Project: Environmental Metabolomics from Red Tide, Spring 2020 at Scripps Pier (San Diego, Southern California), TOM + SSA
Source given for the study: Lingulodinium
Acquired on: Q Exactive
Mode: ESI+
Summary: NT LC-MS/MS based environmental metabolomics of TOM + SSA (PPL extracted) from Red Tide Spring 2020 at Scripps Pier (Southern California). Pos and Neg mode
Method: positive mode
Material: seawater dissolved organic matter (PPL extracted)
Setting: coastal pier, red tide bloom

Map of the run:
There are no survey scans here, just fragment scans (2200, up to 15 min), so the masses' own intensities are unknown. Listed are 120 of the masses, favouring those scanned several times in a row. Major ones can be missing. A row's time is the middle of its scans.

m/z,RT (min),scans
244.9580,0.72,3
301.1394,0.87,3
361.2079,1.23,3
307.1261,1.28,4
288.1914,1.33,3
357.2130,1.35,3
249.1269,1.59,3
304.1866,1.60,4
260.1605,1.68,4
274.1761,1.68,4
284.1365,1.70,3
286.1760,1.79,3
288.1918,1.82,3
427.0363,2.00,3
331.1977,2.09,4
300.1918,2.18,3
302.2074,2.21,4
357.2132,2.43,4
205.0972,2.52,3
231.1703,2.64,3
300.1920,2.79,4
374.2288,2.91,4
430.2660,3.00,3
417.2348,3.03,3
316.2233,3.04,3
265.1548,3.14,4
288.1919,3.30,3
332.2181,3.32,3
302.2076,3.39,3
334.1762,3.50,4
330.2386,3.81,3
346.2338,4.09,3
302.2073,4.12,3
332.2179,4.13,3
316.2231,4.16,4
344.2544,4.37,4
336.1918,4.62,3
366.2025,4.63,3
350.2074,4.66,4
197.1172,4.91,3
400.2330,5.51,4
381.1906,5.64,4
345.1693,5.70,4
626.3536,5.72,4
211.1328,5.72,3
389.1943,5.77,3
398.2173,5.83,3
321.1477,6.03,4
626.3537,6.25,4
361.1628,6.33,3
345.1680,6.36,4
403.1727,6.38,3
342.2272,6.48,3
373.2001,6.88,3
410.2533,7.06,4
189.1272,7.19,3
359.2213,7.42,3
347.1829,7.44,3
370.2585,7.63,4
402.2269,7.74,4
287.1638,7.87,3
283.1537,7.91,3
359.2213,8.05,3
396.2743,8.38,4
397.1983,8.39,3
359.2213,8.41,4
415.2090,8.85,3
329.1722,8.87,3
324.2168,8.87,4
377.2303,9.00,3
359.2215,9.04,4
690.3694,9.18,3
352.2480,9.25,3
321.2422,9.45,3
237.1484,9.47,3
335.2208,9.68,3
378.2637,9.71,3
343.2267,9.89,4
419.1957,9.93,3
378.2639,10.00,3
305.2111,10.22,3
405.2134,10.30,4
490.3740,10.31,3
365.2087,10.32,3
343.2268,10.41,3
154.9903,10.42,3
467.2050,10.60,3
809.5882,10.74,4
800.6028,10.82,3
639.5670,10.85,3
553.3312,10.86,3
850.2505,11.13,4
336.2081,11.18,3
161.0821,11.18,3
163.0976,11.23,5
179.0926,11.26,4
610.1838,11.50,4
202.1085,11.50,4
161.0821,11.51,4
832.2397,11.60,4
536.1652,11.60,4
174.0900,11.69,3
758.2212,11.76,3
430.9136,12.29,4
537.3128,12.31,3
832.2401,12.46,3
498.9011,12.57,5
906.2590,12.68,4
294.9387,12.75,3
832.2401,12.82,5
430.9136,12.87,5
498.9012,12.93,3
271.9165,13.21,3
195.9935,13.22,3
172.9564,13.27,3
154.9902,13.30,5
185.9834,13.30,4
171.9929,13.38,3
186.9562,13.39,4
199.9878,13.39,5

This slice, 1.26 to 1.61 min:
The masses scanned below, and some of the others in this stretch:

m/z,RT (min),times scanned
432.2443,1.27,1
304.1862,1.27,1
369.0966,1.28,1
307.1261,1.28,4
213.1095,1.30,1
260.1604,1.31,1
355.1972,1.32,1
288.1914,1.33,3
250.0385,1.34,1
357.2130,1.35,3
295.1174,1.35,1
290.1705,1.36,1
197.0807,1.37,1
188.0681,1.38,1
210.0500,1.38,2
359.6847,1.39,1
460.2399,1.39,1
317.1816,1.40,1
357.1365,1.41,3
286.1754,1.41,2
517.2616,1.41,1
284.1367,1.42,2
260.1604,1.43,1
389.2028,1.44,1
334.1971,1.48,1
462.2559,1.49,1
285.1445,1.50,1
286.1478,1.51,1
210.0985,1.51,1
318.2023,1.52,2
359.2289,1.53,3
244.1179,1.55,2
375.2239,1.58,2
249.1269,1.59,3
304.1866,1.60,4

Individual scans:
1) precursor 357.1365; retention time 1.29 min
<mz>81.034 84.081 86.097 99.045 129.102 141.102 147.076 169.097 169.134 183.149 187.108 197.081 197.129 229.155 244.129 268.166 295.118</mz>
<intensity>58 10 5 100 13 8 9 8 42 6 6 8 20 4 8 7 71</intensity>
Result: Fragments with one fitting formula: 169.097 C8H13N2O2+, 147.076 C5H11N2O3+, 141.102 C7H13N2O+, 129.102 C6H13N2O+, 99.045 C5H7O2+, 86.097 C5H12N+.

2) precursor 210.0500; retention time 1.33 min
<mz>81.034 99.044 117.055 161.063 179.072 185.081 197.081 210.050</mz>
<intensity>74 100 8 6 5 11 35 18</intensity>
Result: Fragments with one fitting formula: 117.055 C5H9O3+, 99.044 C5H7O2+.

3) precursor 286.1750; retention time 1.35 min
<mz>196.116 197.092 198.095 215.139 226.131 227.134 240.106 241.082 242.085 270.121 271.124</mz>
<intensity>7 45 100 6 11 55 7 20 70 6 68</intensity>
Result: Tentative composition C13H24N3O4+. A better scan would help confirm this.

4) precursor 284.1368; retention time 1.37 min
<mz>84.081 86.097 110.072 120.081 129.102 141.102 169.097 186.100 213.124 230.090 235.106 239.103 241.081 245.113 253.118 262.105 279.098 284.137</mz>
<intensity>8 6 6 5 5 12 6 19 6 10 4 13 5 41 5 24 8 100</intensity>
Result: Fragments with one fitting formula: 169.097 C8H13N2O2+, 141.102 C7H13N2O+, 129.102 C6H13N2O+, 120.081 C8H10N+, 110.072 C5H8N3+.

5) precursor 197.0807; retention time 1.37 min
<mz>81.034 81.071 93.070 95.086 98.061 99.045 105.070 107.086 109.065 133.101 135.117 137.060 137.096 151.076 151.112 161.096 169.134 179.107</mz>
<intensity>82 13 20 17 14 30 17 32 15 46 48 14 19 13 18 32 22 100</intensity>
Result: The ion is C10H13O4+. (p = 1.00).
Fragment ions: 151.076 = C9H11O2+ (CH2O2 lost) | 137.060 = C8H9O2+ (C2H4O2 lost) | 109.065 = C7H9O+ (C3H4O3 lost) | 107.086 = C8H11+ (C2H2O4 lost) | 105.070 = C8H9+ (C2H4O4 lost) | 99.045 = C5H7O2+ (C5H6O2 lost) | 95.086 = C7H11+ | 93.070 = C7H9+ | 81.071 = C6H9+ | 81.034 = C5H5O+

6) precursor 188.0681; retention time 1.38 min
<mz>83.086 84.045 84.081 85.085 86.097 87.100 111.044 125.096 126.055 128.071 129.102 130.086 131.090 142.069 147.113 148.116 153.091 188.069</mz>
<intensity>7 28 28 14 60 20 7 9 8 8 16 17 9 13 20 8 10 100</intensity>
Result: Fragments with one fitting formula: 126.055 C6H8NO2+, 111.044 C6H7O2+.

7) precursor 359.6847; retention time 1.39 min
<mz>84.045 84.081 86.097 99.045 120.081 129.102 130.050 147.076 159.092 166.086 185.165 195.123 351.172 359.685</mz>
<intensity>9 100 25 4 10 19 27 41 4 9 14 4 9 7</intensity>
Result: Fragments with one fitting formula: 147.076 C5H11N2O3+, 130.050 C5H8NO3+, 129.102 C6H13N2O+, 120.081 C8H10N+, 86.097 C5H12N+, 84.045 C4H6NO+.

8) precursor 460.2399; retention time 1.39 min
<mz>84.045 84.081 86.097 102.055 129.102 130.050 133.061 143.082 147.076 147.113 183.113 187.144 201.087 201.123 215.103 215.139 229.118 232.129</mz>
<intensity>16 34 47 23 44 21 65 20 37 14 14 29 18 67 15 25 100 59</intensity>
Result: C19H34N5O8+; most likely C19H33N5O8 as [M+H]+. No structure assigned. A better scan would help confirm this. (p = 0.85).
Fragment ions: 232.129 = C9H18N3O4+ | 229.118 = C10H17N2O4+ | 215.139 = C10H19N2O3+ | 215.103 = C9H15N2O4+ | 201.123 = C9H17N2O3+ | 201.087 = C8H13N2O4+ | 187.144 = C9H19N2O2+ | 183.113 = C9H15N2O2+ | 147.113 = C6H15N2O2+ | 147.076 = C5H11N2O3+ | 143.082 = C6H11N2O2+ | 133.061 = C4H9N2O3+ | 130.050 = C5H8NO3+ | 129.102 = C6H13N2O+ | 102.055 = C4H8NO2+ | 86.097 = C5H12N+ | 84.081 = C5H10N+ | 84.045 = C4H6NO+

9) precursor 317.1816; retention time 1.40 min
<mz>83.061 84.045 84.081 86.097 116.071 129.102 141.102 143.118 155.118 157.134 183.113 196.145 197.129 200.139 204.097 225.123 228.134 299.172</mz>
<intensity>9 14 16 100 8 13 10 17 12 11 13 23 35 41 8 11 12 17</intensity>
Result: C13H25N4O5+; most likely C13H24N4O5 as [M+H]+. No structure assigned. (p = 0.97).
Fragment ions: 299.172 = C13H23N4O4+ (H2O lost) | 228.134 = C10H18N3O3+ (C3H7NO2 lost) | 225.123 = C11H17N2O3+ (C2H8N2O2 lost) | 204.097 = C7H14N3O4+ | 200.139 = C9H18N3O2+ | 197.129 = C10H17N2O2+ | 196.145 = C10H18N3O+ | 183.113 = C9H15N2O2+ | 157.134 = C8H17N2O+ | 155.118 = C8H15N2O+ | 143.118 = C7H15N2O+ | 141.102 = C7H13N2O+ | 129.102 = C6H13N2O+ | 116.071 = C5H10NO2+ | 86.097 = C5H12N+ | 84.081 = C5H10N+ | 84.045 = C4H6NO+ | 83.061 = C4H7N2+
Possible structures for C13H24N4O5 [M+H]+ (probability): Gln-Leu-Gly, CC(C)CC(NC(=O)C(N)CCC(N)=O)C(=O)NCC(=O)O 0.26 | other 0.74

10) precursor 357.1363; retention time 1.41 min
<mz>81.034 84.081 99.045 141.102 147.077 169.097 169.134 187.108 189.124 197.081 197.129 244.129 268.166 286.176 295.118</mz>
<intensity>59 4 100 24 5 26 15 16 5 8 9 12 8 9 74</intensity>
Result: Fragments with one fitting formula: 169.097 C8H13N2O2+, 141.102 C7H13N2O+, 99.045 C5H7O2+.

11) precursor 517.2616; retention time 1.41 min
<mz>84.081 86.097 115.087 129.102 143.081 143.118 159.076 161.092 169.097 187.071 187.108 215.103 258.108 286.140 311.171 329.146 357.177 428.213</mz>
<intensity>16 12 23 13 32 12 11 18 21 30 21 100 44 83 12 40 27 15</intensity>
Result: Tentative composition C21H37N6O9+. The call may need more than this one scan. (p = 0.57).
Fragment ions: 428.213 = C18H30N5O7+ (C3H7NO2 lost) | 357.177 = C15H25N4O6+ | 329.146 = C13H21N4O6+ | 286.140 = C12H20N3O5+ | 258.108 = C10H16N3O5+ | 215.103 = C9H15N2O4+ | 187.108 = C8H15N2O3+ | 187.071 = C7H11N2O4+ | 169.097 = C8H13N2O2+ | 161.092 = C6H13N2O3+ | 159.076 = C6H11N2O3+ | 143.118 = C7H15N2O+ | 143.081 = C6H11N2O2+ | 129.102 = C6H13N2O+ | 115.087 = C5H11N2O+ | 86.097 = C5H12N+ | 84.081 = C5H10N+

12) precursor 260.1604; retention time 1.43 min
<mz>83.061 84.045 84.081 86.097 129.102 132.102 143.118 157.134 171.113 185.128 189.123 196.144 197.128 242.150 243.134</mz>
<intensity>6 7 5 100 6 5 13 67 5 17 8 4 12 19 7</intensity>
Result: C11H22N3O4+; most likely C11H21N3O4 as [M+H]+. No structure assigned. (p = 1.00). Likely class: Carboxylic acids and derivatives.
Fragment ions: 243.134 = C11H19N2O4+ (NH3 lost) | 242.150 = C11H20N3O3+ (H2O lost) | 197.128 = C10H17N2O2+ (CH5NO2 lost) | 196.144 = C10H18N3O+ (CH2O2 + H2O lost) | 189.123 = C8H17N2O3+ (C3H5NO lost) | 185.128 = C9H17N2O2+ (C2H5NO2 lost) | 171.113 = C8H15N2O2+ (C3H7NO2 lost) | 157.134 = C8H17N2O+ | 143.118 = C7H15N2O+ | 132.102 = C6H14NO2+ | 129.102 = C6H13N2O+ | 86.097 = C5H12N+ | 84.081 = C5H10N+ | 84.045 = C4H6NO+ | 83.061 = C4H7N2+

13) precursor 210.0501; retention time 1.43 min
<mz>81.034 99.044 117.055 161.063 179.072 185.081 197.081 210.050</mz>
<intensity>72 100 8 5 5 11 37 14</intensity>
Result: Fragments with one fitting formula: 117.055 C5H9O3+, 99.044 C5H7O2+, 81.034 C5H5O+.

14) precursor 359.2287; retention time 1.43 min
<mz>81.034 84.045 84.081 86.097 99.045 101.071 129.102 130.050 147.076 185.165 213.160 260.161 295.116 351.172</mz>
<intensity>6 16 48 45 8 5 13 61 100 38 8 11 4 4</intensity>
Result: C16H31N4O5+; most likely C16H30N4O5 as [M+H]+. No structure assigned. (p = 0.97). Likely class: Polypeptides.
Fragment ions: 260.161 = C11H22N3O4+ (C5H9NO lost) | 213.160 = C11H21N2O2+ | 185.165 = C10H21N2O+ | 147.076 = C5H11N2O3+ | 130.050 = C5H8NO3+ | 129.102 = C6H13N2O+ | 101.071 = C4H9N2O+ | 99.045 = C5H7O2+ | 86.097 = C5H12N+ | 84.081 = C5H10N+ | 84.045 = C4H6NO+ | 81.034 = C5H5O+

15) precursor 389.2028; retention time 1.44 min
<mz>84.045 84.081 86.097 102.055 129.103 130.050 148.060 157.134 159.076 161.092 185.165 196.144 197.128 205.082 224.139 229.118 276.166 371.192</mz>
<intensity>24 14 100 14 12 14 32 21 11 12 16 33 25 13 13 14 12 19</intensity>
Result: C16H29N4O7+; most likely C16H28N4O7 as [M+H]+. No structure assigned. (p = 0.97).
Fragment ions: 371.192 = C16H27N4O6+ (H2O lost) | 229.118 = C10H17N2O4+ | 224.139 = C11H18N3O2+ | 205.082 = C7H13N2O5+ | 197.128 = C10H17N2O2+ | 196.144 = C10H18N3O+ | 185.165 = C10H21N2O+ | 161.092 = C6H13N2O3+ | 159.076 = C6H11N2O3+ | 157.134 = C8H17N2O+ | 148.060 = C5H10NO4+ | 130.050 = C5H8NO3+ | 129.103 = C6H13N2O+ | 102.055 = C4H8NO2+ | 86.097 = C5H12N+ | 84.081 = C5H10N+ | 84.045 = C4H6NO+

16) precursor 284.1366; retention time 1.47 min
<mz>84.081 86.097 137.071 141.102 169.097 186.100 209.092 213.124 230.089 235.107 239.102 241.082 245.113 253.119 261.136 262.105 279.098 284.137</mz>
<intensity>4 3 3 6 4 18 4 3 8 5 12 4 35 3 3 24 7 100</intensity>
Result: Fragments with one fitting formula: 141.102 C7H13N2O+, 137.071 C7H9N2O+, 86.097 C5H12N+.

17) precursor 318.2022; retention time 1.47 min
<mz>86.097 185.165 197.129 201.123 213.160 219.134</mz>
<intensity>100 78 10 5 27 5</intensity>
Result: [M+H]+ of C14H27N3O5; a weak lead is Ile-Ser-Val, CCC(C)C(N)C(=O)NC(CO)C(=O)NC(C(=O)O)C(C)C or something close to it. (p = 0.51).
Fragment ions: 219.134 = C9H19N2O4+ (C5H9NO lost) | 213.160 = C11H21N2O2+ | 201.123 = C9H17N2O3+ | 197.129 = C10H17N2O2+ | 185.165 = C10H21N2O+ | 86.097 = C5H12N+

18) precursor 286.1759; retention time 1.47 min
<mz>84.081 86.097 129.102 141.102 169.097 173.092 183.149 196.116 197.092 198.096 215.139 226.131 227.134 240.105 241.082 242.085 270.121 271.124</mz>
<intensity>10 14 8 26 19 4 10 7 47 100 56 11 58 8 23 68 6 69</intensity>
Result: C13H24N3O4+; most likely C13H23N3O4 as [M+H]+. No structure assigned.

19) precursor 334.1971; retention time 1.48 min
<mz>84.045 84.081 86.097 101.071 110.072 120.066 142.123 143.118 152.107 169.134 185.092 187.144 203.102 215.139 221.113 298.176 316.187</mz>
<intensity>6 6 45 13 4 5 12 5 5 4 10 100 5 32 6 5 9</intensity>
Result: C14H28N3O6+; most likely C14H27N3O6 as [M+H]+. No structure assigned. (p = 0.96). Likely class: Polypeptides.
Fragment ions: 316.187 = C14H26N3O5+ (H2O lost) | 298.176 = C14H24N3O4+ (2 H2O lost) | 221.113 = C8H17N2O5+ | 215.139 = C10H19N2O3+ | 203.102 = C8H15N2O4+ | 187.144 = C9H19N2O2+ | 185.092 = C8H13N2O3+ | 169.134 = C9H17N2O+ | 152.107 = C9H14NO+ | 143.118 = C7H15N2O+ | 142.123 = C8H16NO+ | 120.066 = C4H10NO3+ | 110.072 = C5H8N3+ | 101.071 = C4H9N2O+ | 86.097 = C5H12N+ | 84.081 = C5H10N+ | 84.045 = C4H6NO+
Possible structures for C14H27N3O6 [M+H]+ (probability): Thr-Leu-Thr, CC(C)CC(NC(=O)C(N)C(C)O)C(=O)NC(C(=O)O)C(C)O 0.19 | Thr-Ile-Thr, CCC(C)C(NC(=O)C(N)C(C)O)C(=O)NC(C(=O)O)C(C)O 0.11 | other 0.70

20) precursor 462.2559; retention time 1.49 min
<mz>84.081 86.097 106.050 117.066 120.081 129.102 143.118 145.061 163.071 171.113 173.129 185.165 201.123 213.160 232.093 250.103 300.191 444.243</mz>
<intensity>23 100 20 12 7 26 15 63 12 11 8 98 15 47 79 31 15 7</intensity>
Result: C19H36N5O8+; most likely C19H35N5O8 as [M+H]+. No structure assigned. (p = 0.99). Likely class: Polypeptides.
Fragment ions: 300.191 = C14H26N3O4+ | 250.103 = C8H16N3O6+ | 232.093 = C8H14N3O5+ | 213.160 = C11H21N2O2+ | 201.123 = C9H17N2O3+ | 185.165 = C10H21N2O+ | 173.129 = C8H17N2O2+ | 171.113 = C8H15N2O2+ | 163.071 = C5H11N2O4+ | 145.061 = C5H9N2O3+ | 143.118 = C7H15N2O+ | 129.102 = C6H13N2O+ | 120.081 = C8H10N+ | 117.066 = C4H9N2O2+ | 106.050 = C3H8NO3+ | 86.097 = C5H12N+ | 84.081 = C5H10N+

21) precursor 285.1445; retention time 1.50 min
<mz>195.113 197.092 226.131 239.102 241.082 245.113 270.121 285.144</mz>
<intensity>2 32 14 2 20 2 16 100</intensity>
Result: [M+H]+, C13H20N2O5, CC=CNC1=C(OC)C(=NCC(=O)O)CC(O)(CO)C1, Palythene [level 2] The isomer CCC=NC1=C(OC)C(=NCC(=O)O)CC(O)(CO)C1 fits about as well. Belongs to Organic acids and derivatives / Carboxylic acids and derivatives.
Fragment ions: 285.144 = precursor | 270.121 = C12H18N2O5+• | 241.082 = C10H13N2O5+ (C3H8 lost) | 239.102 = C11H15N2O4+ (C2H6O lost) | 226.131 = C11H18N2O3+• | 197.092 = C9H13N2O3+ (C4H8O2 lost) | 195.113 = C10H15N2O2+ (C3H6O3 lost)

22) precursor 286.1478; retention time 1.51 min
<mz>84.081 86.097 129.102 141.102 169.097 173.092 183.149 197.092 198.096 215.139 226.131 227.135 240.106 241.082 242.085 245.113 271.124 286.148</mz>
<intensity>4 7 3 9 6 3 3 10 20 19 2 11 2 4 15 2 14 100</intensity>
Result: The ion is C13H21N2O5+. (p = 0.98) Likely class: Carboxylic acids and derivatives. The selected precursor is its M+1 isotope peak.

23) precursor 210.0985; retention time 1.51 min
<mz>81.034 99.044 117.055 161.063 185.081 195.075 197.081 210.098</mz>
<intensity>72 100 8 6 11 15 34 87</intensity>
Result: C8H12N5O2+; most likely C8H11N5O2 as [M+H]+. No structure assigned. (p = 0.86).
Fragment ions: 210.098 = precursor | 195.075 = C7H9N5O2+• | 99.044 = C5H7O2+ | 81.034 = C5H5O+

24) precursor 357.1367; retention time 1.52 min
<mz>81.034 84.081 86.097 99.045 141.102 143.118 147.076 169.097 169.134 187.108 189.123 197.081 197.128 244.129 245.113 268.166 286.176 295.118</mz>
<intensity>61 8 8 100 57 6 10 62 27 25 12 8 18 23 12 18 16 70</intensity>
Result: Fragments with one fitting formula: 169.097 C8H13N2O2+, 147.076 C5H11N2O3+, 143.118 C7H15N2O+, 141.102 C7H13N2O+, 99.045 C5H7O2+, 86.097 C5H12N+, 84.081 C5H10N+.

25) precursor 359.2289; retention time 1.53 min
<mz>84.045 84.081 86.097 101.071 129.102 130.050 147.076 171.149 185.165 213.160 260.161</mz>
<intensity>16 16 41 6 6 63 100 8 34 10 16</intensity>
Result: C16H31N4O5+; most likely C16H30N4O5 as [M+H]+. No structure assigned. (p = 0.98). Likely class: Polypeptides.
Fragment ions: 260.161 = C11H22N3O4+ (C5H9NO lost) | 213.160 = C11H21N2O2+ | 185.165 = C10H21N2O+ | 171.149 = C9H19N2O+ | 147.076 = C5H11N2O3+ | 130.050 = C5H8NO3+ | 129.102 = C6H13N2O+ | 101.071 = C4H9N2O+ | 86.097 = C5H12N+ | 84.081 = C5H10N+ | 84.045 = C4H6NO+

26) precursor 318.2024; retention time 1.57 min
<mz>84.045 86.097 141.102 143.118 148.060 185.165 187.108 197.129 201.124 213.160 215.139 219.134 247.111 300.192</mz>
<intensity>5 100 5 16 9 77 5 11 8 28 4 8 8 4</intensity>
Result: [M+H]+ of C14H27N3O5; a weak lead is Ile-Ser-Val, CCC(C)C(N)C(=O)NC(CO)C(=O)NC(C(=O)O)C(C)C or something close to it. (p = 0.51). Likely class: Polypeptides.
Fragment ions: 300.192 = C14H26N3O4+ (H2O lost) | 219.134 = C9H19N2O4+ (C5H9NO lost) | 215.139 = C10H19N2O3+ | 213.160 = C11H21N2O2+ | 201.124 = C9H17N2O3+ | 197.129 = C10H17N2O2+ | 187.108 = C8H15N2O3+ | 185.165 = C10H21N2O+ | 148.060 = C5H10NO4+ | 143.118 = C7H15N2O+ | 141.102 = C7H13N2O+ | 86.097 = C5H12N+ | 84.045 = C4H6NO+

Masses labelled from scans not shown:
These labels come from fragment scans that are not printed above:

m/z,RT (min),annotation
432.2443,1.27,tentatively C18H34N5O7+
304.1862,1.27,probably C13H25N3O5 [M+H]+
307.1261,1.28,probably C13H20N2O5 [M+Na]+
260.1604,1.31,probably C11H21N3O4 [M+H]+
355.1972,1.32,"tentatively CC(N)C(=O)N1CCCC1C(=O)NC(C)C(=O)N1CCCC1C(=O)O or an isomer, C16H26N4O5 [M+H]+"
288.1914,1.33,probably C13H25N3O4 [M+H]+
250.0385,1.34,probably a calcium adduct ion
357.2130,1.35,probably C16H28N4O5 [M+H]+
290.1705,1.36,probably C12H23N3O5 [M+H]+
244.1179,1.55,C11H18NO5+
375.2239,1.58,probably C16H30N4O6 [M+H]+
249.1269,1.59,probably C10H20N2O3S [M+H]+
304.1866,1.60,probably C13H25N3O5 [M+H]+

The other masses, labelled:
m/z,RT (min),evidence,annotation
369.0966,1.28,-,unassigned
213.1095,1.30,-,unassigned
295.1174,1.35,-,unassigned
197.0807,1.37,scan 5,C10H13O4+
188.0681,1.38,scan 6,unassigned
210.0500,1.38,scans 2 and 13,unassigned
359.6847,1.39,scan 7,unassigned
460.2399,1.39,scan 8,probably C19H33N5O8 [M+H]+
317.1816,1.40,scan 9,probably C13H24N4O5 [M+H]+
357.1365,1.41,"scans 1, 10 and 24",unassigned
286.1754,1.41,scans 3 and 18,probably C13H23N3O4 [M+H]+
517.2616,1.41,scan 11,tentatively C21H37N6O9+
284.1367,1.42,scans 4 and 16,unassigned
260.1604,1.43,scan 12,probably C11H21N3O4 [M+H]+
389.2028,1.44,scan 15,probably C16H28N4O7 [M+H]+
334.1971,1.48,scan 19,probably C14H27N3O6 [M+H]+
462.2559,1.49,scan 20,probably C19H35N5O8 [M+H]+
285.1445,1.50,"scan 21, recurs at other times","putatively Palythene or an isomer, C13H20N2O5 [M+H]+ (perhaps background, or a peak's tail)"
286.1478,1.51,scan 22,perhaps an isotope peak of C13H21N2O5+
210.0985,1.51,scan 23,probably C8H11N5O2 [M+H]+
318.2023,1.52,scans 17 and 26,"tentatively Ile-Ser-Val or an isomer, C14H27N3O5 [M+H]+"
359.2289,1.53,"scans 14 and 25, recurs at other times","probably C16H30N4O5 [M+H]+ (perhaps background, or a peak's tail)"